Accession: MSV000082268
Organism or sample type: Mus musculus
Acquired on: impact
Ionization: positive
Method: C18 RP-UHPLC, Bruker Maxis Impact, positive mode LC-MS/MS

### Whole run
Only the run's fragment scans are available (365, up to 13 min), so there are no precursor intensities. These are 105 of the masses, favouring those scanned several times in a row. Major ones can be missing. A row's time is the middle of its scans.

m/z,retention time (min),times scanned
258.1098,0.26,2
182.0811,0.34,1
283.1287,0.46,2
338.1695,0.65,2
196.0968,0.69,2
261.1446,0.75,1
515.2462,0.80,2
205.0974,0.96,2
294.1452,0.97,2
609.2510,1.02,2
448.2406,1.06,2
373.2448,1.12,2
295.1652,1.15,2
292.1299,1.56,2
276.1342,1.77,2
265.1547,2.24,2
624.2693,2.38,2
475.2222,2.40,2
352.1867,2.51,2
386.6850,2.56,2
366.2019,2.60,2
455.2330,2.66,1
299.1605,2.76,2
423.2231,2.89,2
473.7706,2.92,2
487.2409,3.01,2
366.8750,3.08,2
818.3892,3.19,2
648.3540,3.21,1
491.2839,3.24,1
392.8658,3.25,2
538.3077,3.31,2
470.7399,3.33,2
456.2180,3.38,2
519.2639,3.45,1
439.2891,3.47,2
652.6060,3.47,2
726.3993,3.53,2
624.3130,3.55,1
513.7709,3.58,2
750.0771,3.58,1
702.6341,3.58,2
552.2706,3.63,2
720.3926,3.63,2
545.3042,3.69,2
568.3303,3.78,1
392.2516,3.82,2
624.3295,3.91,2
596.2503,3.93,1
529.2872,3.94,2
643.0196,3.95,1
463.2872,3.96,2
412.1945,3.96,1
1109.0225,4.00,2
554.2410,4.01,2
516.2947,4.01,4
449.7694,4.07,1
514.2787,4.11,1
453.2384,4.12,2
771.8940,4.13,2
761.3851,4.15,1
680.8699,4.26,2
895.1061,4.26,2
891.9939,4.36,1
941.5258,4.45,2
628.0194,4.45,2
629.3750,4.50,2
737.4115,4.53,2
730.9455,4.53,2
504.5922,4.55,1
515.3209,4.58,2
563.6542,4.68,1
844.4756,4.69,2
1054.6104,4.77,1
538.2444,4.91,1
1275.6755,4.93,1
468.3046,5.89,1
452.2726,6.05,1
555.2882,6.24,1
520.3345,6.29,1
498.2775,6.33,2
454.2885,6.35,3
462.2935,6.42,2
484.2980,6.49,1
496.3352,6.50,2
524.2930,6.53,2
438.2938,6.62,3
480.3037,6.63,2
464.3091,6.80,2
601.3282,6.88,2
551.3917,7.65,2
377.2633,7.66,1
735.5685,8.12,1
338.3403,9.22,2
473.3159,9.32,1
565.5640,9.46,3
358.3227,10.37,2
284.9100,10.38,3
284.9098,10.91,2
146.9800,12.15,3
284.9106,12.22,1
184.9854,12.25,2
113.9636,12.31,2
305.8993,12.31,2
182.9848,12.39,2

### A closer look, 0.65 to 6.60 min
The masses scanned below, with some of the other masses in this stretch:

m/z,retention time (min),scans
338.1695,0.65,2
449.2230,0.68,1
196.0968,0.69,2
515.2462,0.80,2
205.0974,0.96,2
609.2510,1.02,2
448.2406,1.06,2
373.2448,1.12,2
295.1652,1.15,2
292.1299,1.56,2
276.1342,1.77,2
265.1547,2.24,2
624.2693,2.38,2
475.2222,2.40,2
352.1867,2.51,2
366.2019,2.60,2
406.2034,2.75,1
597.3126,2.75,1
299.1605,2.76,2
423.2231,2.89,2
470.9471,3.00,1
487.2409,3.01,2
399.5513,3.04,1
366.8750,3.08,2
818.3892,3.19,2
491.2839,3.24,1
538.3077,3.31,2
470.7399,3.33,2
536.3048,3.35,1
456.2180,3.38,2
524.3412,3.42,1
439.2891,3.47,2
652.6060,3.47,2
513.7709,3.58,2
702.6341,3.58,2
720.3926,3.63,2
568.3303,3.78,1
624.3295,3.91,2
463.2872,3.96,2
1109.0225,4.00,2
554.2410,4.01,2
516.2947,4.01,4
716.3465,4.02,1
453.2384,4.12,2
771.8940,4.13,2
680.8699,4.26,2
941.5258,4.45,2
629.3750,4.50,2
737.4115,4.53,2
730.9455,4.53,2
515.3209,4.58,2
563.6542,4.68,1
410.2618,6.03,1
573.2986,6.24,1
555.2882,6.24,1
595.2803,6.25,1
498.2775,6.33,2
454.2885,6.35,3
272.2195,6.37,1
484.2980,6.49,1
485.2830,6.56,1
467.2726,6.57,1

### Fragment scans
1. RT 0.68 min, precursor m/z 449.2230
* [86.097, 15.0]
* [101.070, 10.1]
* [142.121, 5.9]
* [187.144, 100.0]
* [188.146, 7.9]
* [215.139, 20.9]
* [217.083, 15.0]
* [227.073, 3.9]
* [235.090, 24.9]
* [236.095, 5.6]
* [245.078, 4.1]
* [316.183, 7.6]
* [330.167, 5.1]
Likely formula C18H32N4O9 ([M+H]+, ion C18H33N4O9+).
Annotated peaks:
  m/z 101.070 C4H9N2O+
  m/z 142.121 C8H16NO+
  m/z 187.144 C9H19N2O2+
  m/z 215.139 C10H19N2O3+
  m/z 217.083 C11H11N3O2+•
  m/z 235.090 C8H15N2O6+
  m/z 316.183 C14H26N3O5+
Structure candidates for C18H32N4O9 [M+H]+, most likely first:
  CC(C)CC(NC(=O)C(N)C(C)O)C(=O)NC(C(=O)NC(CC(=O)O)C(=O)O)C(C)O (in silico) 11%
  CCC(C)C(NC(=O)C(N)C(C)O)C(=O)NC(C(=O)NC(CC(=O)O)C(=O)O)C(C)O (in silico) 7%
  not listed 82%

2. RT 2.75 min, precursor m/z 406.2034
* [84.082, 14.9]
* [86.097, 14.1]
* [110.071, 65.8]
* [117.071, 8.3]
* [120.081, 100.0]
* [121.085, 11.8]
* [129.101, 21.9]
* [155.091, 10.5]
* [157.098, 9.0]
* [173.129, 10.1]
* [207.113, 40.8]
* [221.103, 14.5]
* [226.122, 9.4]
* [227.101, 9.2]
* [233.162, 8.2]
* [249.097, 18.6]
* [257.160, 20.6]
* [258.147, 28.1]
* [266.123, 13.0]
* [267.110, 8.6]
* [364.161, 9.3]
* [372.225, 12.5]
Small ions: 120.081 C8H10N+, 86.097 C5H12N+. Possible markers: 120.081 (phenylalanine immonium).

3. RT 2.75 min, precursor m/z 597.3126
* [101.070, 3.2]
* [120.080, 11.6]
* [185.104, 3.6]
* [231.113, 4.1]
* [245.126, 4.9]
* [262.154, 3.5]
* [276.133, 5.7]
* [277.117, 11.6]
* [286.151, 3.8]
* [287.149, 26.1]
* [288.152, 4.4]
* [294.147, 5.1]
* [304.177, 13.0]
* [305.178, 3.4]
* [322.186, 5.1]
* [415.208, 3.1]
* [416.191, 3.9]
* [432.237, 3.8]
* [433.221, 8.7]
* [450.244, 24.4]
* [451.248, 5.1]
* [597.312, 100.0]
Likely formula C29H40N8O6 ([M+H]+, ion C29H41N8O6+). Likely class: Polypeptides.
Annotated peaks:
  m/z 101.070 C4H9N2O+
  m/z 120.080 C8H10N+
  m/z 231.113 C13H15N2O2+
  m/z 262.154 C14H20N3O2+
  m/z 276.133 C14H18N3O3+
  m/z 322.186 C15H24N5O3+
  m/z 416.191 C20H26N5O5+
  m/z 433.221 C25H29N4O3+
  m/z 450.244 C20H32N7O5+
  m/z 597.312 C29H41N8O6+ (precursor)
Structure candidates for C29H40N8O6 [M+H]+, most likely first:
  N=C(N)NCCCC(NC(=O)C(N)Cc1ccccc1)C(=O)NC(CCC(N)=O)C(=O)NC(Cc1ccccc1)C(=O)O (in silico) 23%
  not listed 77%

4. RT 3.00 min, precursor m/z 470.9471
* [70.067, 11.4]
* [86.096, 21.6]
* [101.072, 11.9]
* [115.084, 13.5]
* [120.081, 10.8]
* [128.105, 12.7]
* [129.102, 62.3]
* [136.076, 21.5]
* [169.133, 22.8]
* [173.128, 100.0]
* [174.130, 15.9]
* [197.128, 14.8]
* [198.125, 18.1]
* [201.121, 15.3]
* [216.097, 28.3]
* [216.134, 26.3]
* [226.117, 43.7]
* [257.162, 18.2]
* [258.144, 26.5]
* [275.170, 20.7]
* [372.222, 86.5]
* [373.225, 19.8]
Small ions: 136.076 C8H10NO+, 120.081 C8H10N+, 86.096 C5H12N+. Possible markers: 136.076 (tyrosine immonium), 86.096 (leucine or isoleucine immonium).

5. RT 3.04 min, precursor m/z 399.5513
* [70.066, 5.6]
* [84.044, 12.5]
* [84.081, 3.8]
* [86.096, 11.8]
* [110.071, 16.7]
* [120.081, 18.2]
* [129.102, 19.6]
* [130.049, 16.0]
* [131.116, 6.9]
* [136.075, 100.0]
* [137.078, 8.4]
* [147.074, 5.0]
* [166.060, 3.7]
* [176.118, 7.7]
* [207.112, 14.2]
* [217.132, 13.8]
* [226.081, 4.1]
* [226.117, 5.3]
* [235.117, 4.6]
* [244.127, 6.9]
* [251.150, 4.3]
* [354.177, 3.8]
Small ions: 130.049 C5H8NO3+, 120.081 C8H10N+, 86.096 C5H12N+, 84.044 C4H6NO+. Possible markers: 120.081 (phenylalanine immonium).

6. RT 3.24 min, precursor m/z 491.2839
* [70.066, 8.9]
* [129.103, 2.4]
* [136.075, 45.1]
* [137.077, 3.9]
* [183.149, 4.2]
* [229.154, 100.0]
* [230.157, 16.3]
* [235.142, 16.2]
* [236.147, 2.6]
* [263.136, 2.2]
Ion formula C25H39N4O6+; adduct and structure open. Likely class: Carboxylic acids and derivatives.
Annotated peaks:
  m/z 70.066 C4H8N+
  m/z 136.075 C8H10NO+
  m/z 183.149 C10H19N2O+
  m/z 229.154 C11H21N2O3+
  m/z 235.142 C13H19N2O2+

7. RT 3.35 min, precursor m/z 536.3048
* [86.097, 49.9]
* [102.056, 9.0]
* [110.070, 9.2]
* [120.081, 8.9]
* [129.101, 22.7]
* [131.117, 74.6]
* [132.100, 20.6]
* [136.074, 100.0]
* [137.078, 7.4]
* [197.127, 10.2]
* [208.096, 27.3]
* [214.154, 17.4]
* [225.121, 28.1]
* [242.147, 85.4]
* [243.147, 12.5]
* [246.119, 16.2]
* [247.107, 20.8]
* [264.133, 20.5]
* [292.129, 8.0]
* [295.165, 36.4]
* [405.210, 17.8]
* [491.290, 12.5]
Likely formula C26H41N5O7 ([M+H]+, ion C26H42N5O7+). Likely class: Polypeptides.
Annotated peaks:
  m/z 86.097 C5H12N+
  m/z 110.070 C5H8N3+
  m/z 129.101 C6H13N2O+
  m/z 131.117 C6H15N2O+
  m/z 136.074 C8H10NO+
  m/z 197.127 C10H17N2O2+
  m/z 208.096 C11H14NO3+
  m/z 214.154 C10H20N3O2+
  m/z 225.121 C11H17N2O3+
  m/z 242.147 C11H20N3O3+
  m/z 243.147 C15H19N2O+
  m/z 246.119 C8H16N5O4+
  m/z 247.107 C13H15N2O3+
  m/z 264.133 C13H18N3O3+
  m/z 295.165 C15H23N2O4+
  m/z 405.210 C20H29N4O5+

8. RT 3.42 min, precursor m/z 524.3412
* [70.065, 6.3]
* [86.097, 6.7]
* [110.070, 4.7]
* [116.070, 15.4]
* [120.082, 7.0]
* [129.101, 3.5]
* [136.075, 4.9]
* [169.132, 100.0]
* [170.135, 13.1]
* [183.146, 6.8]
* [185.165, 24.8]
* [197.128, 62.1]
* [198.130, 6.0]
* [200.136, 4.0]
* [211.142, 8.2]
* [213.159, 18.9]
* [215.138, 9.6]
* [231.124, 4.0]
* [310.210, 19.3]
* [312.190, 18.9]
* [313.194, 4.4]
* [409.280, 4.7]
Likely formula C26H45N5O6 ([M+H]+, ion C26H46N5O6+). Likely class: Polypeptides.
Annotated peaks:
  m/z 70.065 C4H8N+
  m/z 86.097 C5H12N+
  m/z 110.070 C5H8N3+
  m/z 116.070 C5H10NO2+
  m/z 136.075 C8H10NO+
  m/z 169.132 C9H17N2O+
  m/z 185.165 C10H21N2O+
  m/z 197.128 C10H17N2O2+
  m/z 211.142 C11H19N2O2+
  m/z 213.159 C11H21N2O2+
  m/z 215.138 C10H19N2O3+
  m/z 310.210 C16H28N3O3+
  m/z 312.190 C15H26N3O4+
  m/z 409.280 C21H37N4O4+
Structure candidates for C26H45N5O6 [M+H]+, most likely first:
  CC(C)CC(NC(=O)C(N)C(C)C)C(=O)N1CCCC1C(=O)NC(C(=O)N1CCCC1C(=O)O)C(C)C 45%
  CCC(C)C(NC(=O)C(N)C(C)C)C(=O)N1CCCC1C(=O)NC(C(=O)N1CCCC1C(=O)O)C(C)C (in silico) 5%
  not listed 50%

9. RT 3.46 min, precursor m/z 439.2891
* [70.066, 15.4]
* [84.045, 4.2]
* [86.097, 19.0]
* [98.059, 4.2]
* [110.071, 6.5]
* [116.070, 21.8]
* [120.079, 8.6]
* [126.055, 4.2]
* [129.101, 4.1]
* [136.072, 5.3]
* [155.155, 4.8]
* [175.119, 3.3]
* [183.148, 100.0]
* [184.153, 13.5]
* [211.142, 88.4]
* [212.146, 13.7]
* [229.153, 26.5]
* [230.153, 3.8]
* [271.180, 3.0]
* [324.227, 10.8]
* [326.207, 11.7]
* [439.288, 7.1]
Likely formula C22H38N4O5 ([M+H]+, ion C22H39N4O5+). Likely class: Polypeptides.
Annotated peaks:
  m/z 70.066 C4H8N+
  m/z 84.045 C4H6NO+
  m/z 86.097 C5H12N+
  m/z 98.059 C5H8NO+
  m/z 110.071 C5H8N3+
  m/z 116.070 C5H10NO2+
  m/z 120.079 C8H10N+
  m/z 126.055 C6H8NO2+
  m/z 129.101 C6H13N2O+
  m/z 183.148 C10H19N2O+
  m/z 211.142 C11H19N2O2+
  m/z 229.153 C11H21N2O3+
  m/z 324.227 C17H30N3O3+
  m/z 326.207 C16H28N3O4+
  m/z 439.288 C22H39N4O5+ (precursor)
Structure candidates for C22H38N4O5 [M+H]+, most likely first:
  CCC(C)C(N)C(=O)N1CCCC1C(=O)NC(CC(C)C)C(=O)N1CCCC1C(=O)O (in silico) 7%
  CC(C)CC(N)C(=O)N1CCCC1C(=O)NC(CC(C)C)C(=O)N1CCCC1C(=O)O (in silico) 6%
  CCC(C)C(NC(=O)C1CCCN1C(=O)C(N)CC(C)C)C(=O)N1CCCC1C(=O)O (in silico) 4%
  not listed 83%

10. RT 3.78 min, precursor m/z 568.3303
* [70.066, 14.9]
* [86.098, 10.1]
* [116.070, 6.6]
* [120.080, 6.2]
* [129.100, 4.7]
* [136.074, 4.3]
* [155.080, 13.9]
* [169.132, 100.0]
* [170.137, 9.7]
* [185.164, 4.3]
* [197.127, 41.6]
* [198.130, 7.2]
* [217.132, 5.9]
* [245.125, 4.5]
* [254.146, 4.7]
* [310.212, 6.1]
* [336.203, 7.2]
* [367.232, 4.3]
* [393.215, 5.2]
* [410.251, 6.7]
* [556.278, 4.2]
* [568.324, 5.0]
Small ions: 116.070 C5H10NO2+, 70.066 C4H8N+.

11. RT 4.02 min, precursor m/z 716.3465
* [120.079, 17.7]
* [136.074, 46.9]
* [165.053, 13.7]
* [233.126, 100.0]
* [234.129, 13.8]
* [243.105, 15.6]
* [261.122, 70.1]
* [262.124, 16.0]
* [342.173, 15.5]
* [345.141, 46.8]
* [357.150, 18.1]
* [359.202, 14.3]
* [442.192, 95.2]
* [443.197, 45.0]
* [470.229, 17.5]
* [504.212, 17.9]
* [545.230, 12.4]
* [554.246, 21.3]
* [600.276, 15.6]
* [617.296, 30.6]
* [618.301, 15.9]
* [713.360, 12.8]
Candidate ion formulas, none certain: C41H54N3O4S2+ 0.13.

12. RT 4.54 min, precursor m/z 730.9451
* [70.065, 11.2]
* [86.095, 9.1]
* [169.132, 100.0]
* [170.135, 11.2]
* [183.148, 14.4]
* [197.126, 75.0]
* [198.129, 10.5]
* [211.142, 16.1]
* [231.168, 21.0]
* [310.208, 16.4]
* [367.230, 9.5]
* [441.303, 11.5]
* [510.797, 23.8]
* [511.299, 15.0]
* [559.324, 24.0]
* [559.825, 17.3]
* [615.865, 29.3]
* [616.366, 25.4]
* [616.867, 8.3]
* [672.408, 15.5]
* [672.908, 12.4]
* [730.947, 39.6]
Small ions: 86.095 C5H12N+, 70.065 C4H8N+.

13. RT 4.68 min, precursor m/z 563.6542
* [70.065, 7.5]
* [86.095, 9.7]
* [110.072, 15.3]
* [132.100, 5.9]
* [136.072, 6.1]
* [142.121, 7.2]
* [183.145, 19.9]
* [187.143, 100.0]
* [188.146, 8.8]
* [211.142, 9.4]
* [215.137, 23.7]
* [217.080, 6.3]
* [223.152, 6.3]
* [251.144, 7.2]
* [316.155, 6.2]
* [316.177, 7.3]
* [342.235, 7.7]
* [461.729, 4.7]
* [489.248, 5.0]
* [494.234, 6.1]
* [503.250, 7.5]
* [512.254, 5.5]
Small ions: 86.095 C5H12N+, 70.065 C4H8N+.

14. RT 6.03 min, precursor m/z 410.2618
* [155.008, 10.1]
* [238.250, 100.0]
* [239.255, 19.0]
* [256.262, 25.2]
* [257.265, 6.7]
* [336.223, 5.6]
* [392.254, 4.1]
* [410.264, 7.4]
Lipid LPE O-14:1 (C19H40NO6P, [M+H]+); chains and positions are not fixed.
Annotated peaks:
  m/z 238.250 C16H32N+
  m/z 256.262 C16H34NO+
  m/z 392.254 C19H39NO5P+ (loss of H2O)
  m/z 410.264 C19H41NO6P+ (precursor)

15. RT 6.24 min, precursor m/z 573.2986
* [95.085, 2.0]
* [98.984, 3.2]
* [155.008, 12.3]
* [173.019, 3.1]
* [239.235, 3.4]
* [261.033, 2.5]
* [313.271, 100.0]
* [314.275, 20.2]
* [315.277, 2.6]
Probably LPI 16:0, C25H49O12P, as [M+H]+.
Annotated peaks:
  m/z 313.271 C19H37O3+

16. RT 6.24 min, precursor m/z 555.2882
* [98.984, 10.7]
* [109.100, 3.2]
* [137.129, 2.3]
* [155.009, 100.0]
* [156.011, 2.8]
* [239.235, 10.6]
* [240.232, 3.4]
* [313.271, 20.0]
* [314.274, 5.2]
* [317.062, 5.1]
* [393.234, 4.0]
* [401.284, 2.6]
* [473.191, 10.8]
Probably LPI 16:0, C25H49O12P, as [M+H-H2O]+.
Annotated peaks:
  m/z 98.984 H4O4P+
  m/z 155.009 C3H8O5P+
  m/z 239.235 C16H31O+
  m/z 313.271 C19H37O3+
  m/z 317.062 C9H18O10P+

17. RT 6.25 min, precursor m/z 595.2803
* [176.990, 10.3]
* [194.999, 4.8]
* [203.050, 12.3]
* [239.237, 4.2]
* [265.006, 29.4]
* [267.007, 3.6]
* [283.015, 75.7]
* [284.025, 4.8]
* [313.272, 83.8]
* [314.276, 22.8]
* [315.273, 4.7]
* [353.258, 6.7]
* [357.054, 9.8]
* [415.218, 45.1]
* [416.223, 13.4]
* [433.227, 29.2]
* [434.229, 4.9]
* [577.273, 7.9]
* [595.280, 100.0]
Elutes with scan 15, and the two masses fit one molecule, C25H49O12P, as [M+H]+ there and [M+Na]+ here. Probably LPI 16:0, C25H49O12P, as [M+Na]+.
Annotated peaks:
  m/z 176.990 C3H7NaO5P+
  m/z 203.050 C6H12NaO6+
  m/z 239.237 C16H31O+
  m/z 265.006 C6H11NaO8P+
  m/z 313.272 C19H37O3+
  m/z 415.218 C19H37NaO6P+
  m/z 577.273 C25H47NaO11P+ (loss of H2O)
  m/z 595.280 C25H49NaO12P+ (precursor)

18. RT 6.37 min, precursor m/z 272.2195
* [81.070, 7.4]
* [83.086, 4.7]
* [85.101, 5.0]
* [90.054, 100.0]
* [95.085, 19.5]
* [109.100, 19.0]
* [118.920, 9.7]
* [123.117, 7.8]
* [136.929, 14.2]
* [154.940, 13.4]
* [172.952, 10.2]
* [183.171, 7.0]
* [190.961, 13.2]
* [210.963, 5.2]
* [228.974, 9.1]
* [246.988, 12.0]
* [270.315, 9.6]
Likely formula C15H29NO3 ([M+H]+, ion C15H30NO3+). Likely class: Carboxylic acids and derivatives.
Annotated peaks:
  m/z 81.070 C6H9+
  m/z 83.086 C6H11+
  m/z 85.101 C6H13+
  m/z 90.054 C3H8NO2+
  m/z 95.085 C7H11+
  m/z 109.100 C8H13+
  m/z 123.117 C9H15+
Structure candidates for C15H29NO3 [M+H]+, most likely first:
  2-(dodecanoylamino)propanoic acid, CCCCCCCCCCCC(=O)NC(C)C(=O)O 12%
  N-Dodecanoyl-N-methylglycine, CCCCCCCCCCCC(=O)N(C)CC(=O)O 4%
  not listed 84%

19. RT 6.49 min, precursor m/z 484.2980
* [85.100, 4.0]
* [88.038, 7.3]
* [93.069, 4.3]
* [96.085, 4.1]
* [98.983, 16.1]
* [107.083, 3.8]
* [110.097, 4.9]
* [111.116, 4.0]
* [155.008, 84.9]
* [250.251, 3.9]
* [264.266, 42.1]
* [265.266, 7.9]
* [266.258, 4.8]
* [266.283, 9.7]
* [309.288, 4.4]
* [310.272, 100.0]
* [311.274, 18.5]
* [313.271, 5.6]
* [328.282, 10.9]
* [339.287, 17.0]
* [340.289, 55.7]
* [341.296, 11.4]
Best ion formula, uncertain: C22H47NO8P+. Another ion of the same compound would help confirm this.
Annotated peaks:
  m/z 93.069 C7H9+
  m/z 98.983 H4O4P+
  m/z 264.266 C18H34N+
  m/z 266.283 C18H36N+
  m/z 310.272 C19H36NO2+
  m/z 313.271 C19H37O3+
  m/z 328.282 C19H38NO3+
  m/z 339.287 C21H39O3+

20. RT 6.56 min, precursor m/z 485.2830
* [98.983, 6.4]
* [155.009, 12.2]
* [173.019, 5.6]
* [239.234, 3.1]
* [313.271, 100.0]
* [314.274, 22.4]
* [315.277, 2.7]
Lipid LPG 16:0 (C22H45O9P, [M+H]+), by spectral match. Belongs to lysophosphatidylglycerol.
Annotated peaks:
  m/z 155.009 C3H8O5P+
  m/z 173.019 C3H10O6P+
  m/z 239.234 C16H31O+
  m/z 313.271 C19H37O3+

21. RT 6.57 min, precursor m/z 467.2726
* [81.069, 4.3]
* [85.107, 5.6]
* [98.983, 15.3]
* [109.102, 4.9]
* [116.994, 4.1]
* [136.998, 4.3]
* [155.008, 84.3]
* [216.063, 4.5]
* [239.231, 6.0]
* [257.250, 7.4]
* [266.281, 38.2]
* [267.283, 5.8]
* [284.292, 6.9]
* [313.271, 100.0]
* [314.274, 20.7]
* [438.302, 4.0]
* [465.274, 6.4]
Comes out with scan 20, and the two masses fit one molecule, C22H45O9P, as [M+H]+ there and [M+H-H2O]+ here. The ion is then C22H44O8P+.
Annotated peaks:
  m/z 81.069 C6H9+
  m/z 98.983 H4O4P+
  m/z 109.102 C8H13+
  m/z 136.998 C3H6O4P+
  m/z 155.008 C3H8O5P+
  m/z 313.271 C19H37O3+

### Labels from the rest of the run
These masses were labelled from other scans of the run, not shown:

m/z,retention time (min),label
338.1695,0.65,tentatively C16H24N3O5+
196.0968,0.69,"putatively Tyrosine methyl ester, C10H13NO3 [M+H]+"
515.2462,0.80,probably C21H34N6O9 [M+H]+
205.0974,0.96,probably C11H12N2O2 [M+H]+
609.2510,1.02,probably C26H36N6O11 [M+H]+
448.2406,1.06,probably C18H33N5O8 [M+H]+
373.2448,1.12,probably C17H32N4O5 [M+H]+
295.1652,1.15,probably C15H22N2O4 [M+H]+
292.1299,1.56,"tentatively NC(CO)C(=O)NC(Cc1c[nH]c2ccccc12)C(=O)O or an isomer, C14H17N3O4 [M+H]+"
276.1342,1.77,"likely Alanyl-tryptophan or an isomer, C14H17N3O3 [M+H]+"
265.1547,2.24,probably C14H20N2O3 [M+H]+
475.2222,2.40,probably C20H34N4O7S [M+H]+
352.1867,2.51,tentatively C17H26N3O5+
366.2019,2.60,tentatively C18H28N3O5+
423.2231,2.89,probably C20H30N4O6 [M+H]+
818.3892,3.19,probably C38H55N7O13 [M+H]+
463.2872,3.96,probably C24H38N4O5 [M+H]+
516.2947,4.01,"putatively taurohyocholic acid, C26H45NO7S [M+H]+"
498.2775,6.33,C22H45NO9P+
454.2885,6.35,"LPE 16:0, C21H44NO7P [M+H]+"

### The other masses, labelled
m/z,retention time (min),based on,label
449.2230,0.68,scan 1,probably C18H32N4O9 [M+H]+
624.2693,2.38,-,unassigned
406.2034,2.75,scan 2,unassigned
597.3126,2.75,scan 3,probably C29H40N8O6 [M+H]+
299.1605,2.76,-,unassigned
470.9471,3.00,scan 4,unassigned
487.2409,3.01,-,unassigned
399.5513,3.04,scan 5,unassigned
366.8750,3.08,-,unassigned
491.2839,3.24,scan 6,C25H39N4O6+
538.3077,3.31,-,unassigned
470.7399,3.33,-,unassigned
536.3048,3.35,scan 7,probably C26H41N5O7 [M+H]+
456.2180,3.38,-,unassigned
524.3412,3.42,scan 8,probably C26H45N5O6 [M+H]+
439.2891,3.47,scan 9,probably C22H38N4O5 [M+H]+
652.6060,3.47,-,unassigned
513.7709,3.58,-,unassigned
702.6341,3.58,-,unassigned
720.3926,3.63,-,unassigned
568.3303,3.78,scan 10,unassigned
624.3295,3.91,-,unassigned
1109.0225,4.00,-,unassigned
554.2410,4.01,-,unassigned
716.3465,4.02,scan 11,unassigned
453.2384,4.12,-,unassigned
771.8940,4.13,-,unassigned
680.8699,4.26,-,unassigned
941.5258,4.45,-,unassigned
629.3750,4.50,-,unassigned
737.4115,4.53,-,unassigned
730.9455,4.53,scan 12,unassigned
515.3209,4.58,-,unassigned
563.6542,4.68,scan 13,unassigned
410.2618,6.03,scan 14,"LPE O-14:1, C19H40NO6P [M+H]+"
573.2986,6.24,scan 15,"likely LPI 16:0, C25H49O12P [M+H]+"
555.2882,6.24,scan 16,"likely LPI 16:0, C25H49O12P [M+H-H2O]+"
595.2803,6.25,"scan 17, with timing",probably [M+Na]+ of the molecule that gives 573.2986 (likely LPI 16:0)
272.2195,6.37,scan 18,probably C15H29NO3 [M+H]+
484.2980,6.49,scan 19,tentatively C22H47NO8P+
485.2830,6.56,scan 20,"putatively LPG 16:0, C22H45O9P [M+H]+"
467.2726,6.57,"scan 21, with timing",probably [M+H-H2O]+ of the molecule that gives 485.2830 (putatively LPG 16:0)

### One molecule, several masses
- At 6.24 min, 2 masses probably come from one molecule, likely LPI 16:0 (C25H49O12P): 573.2986 [M+H]+ and 595.2803 [M+Na]+.
- At 6.56 min, 2 masses probably come from one molecule, putatively LPG 16:0 (C22H45O9P): 485.2830 [M+H]+ and 467.2726 [M+H-H2O]+.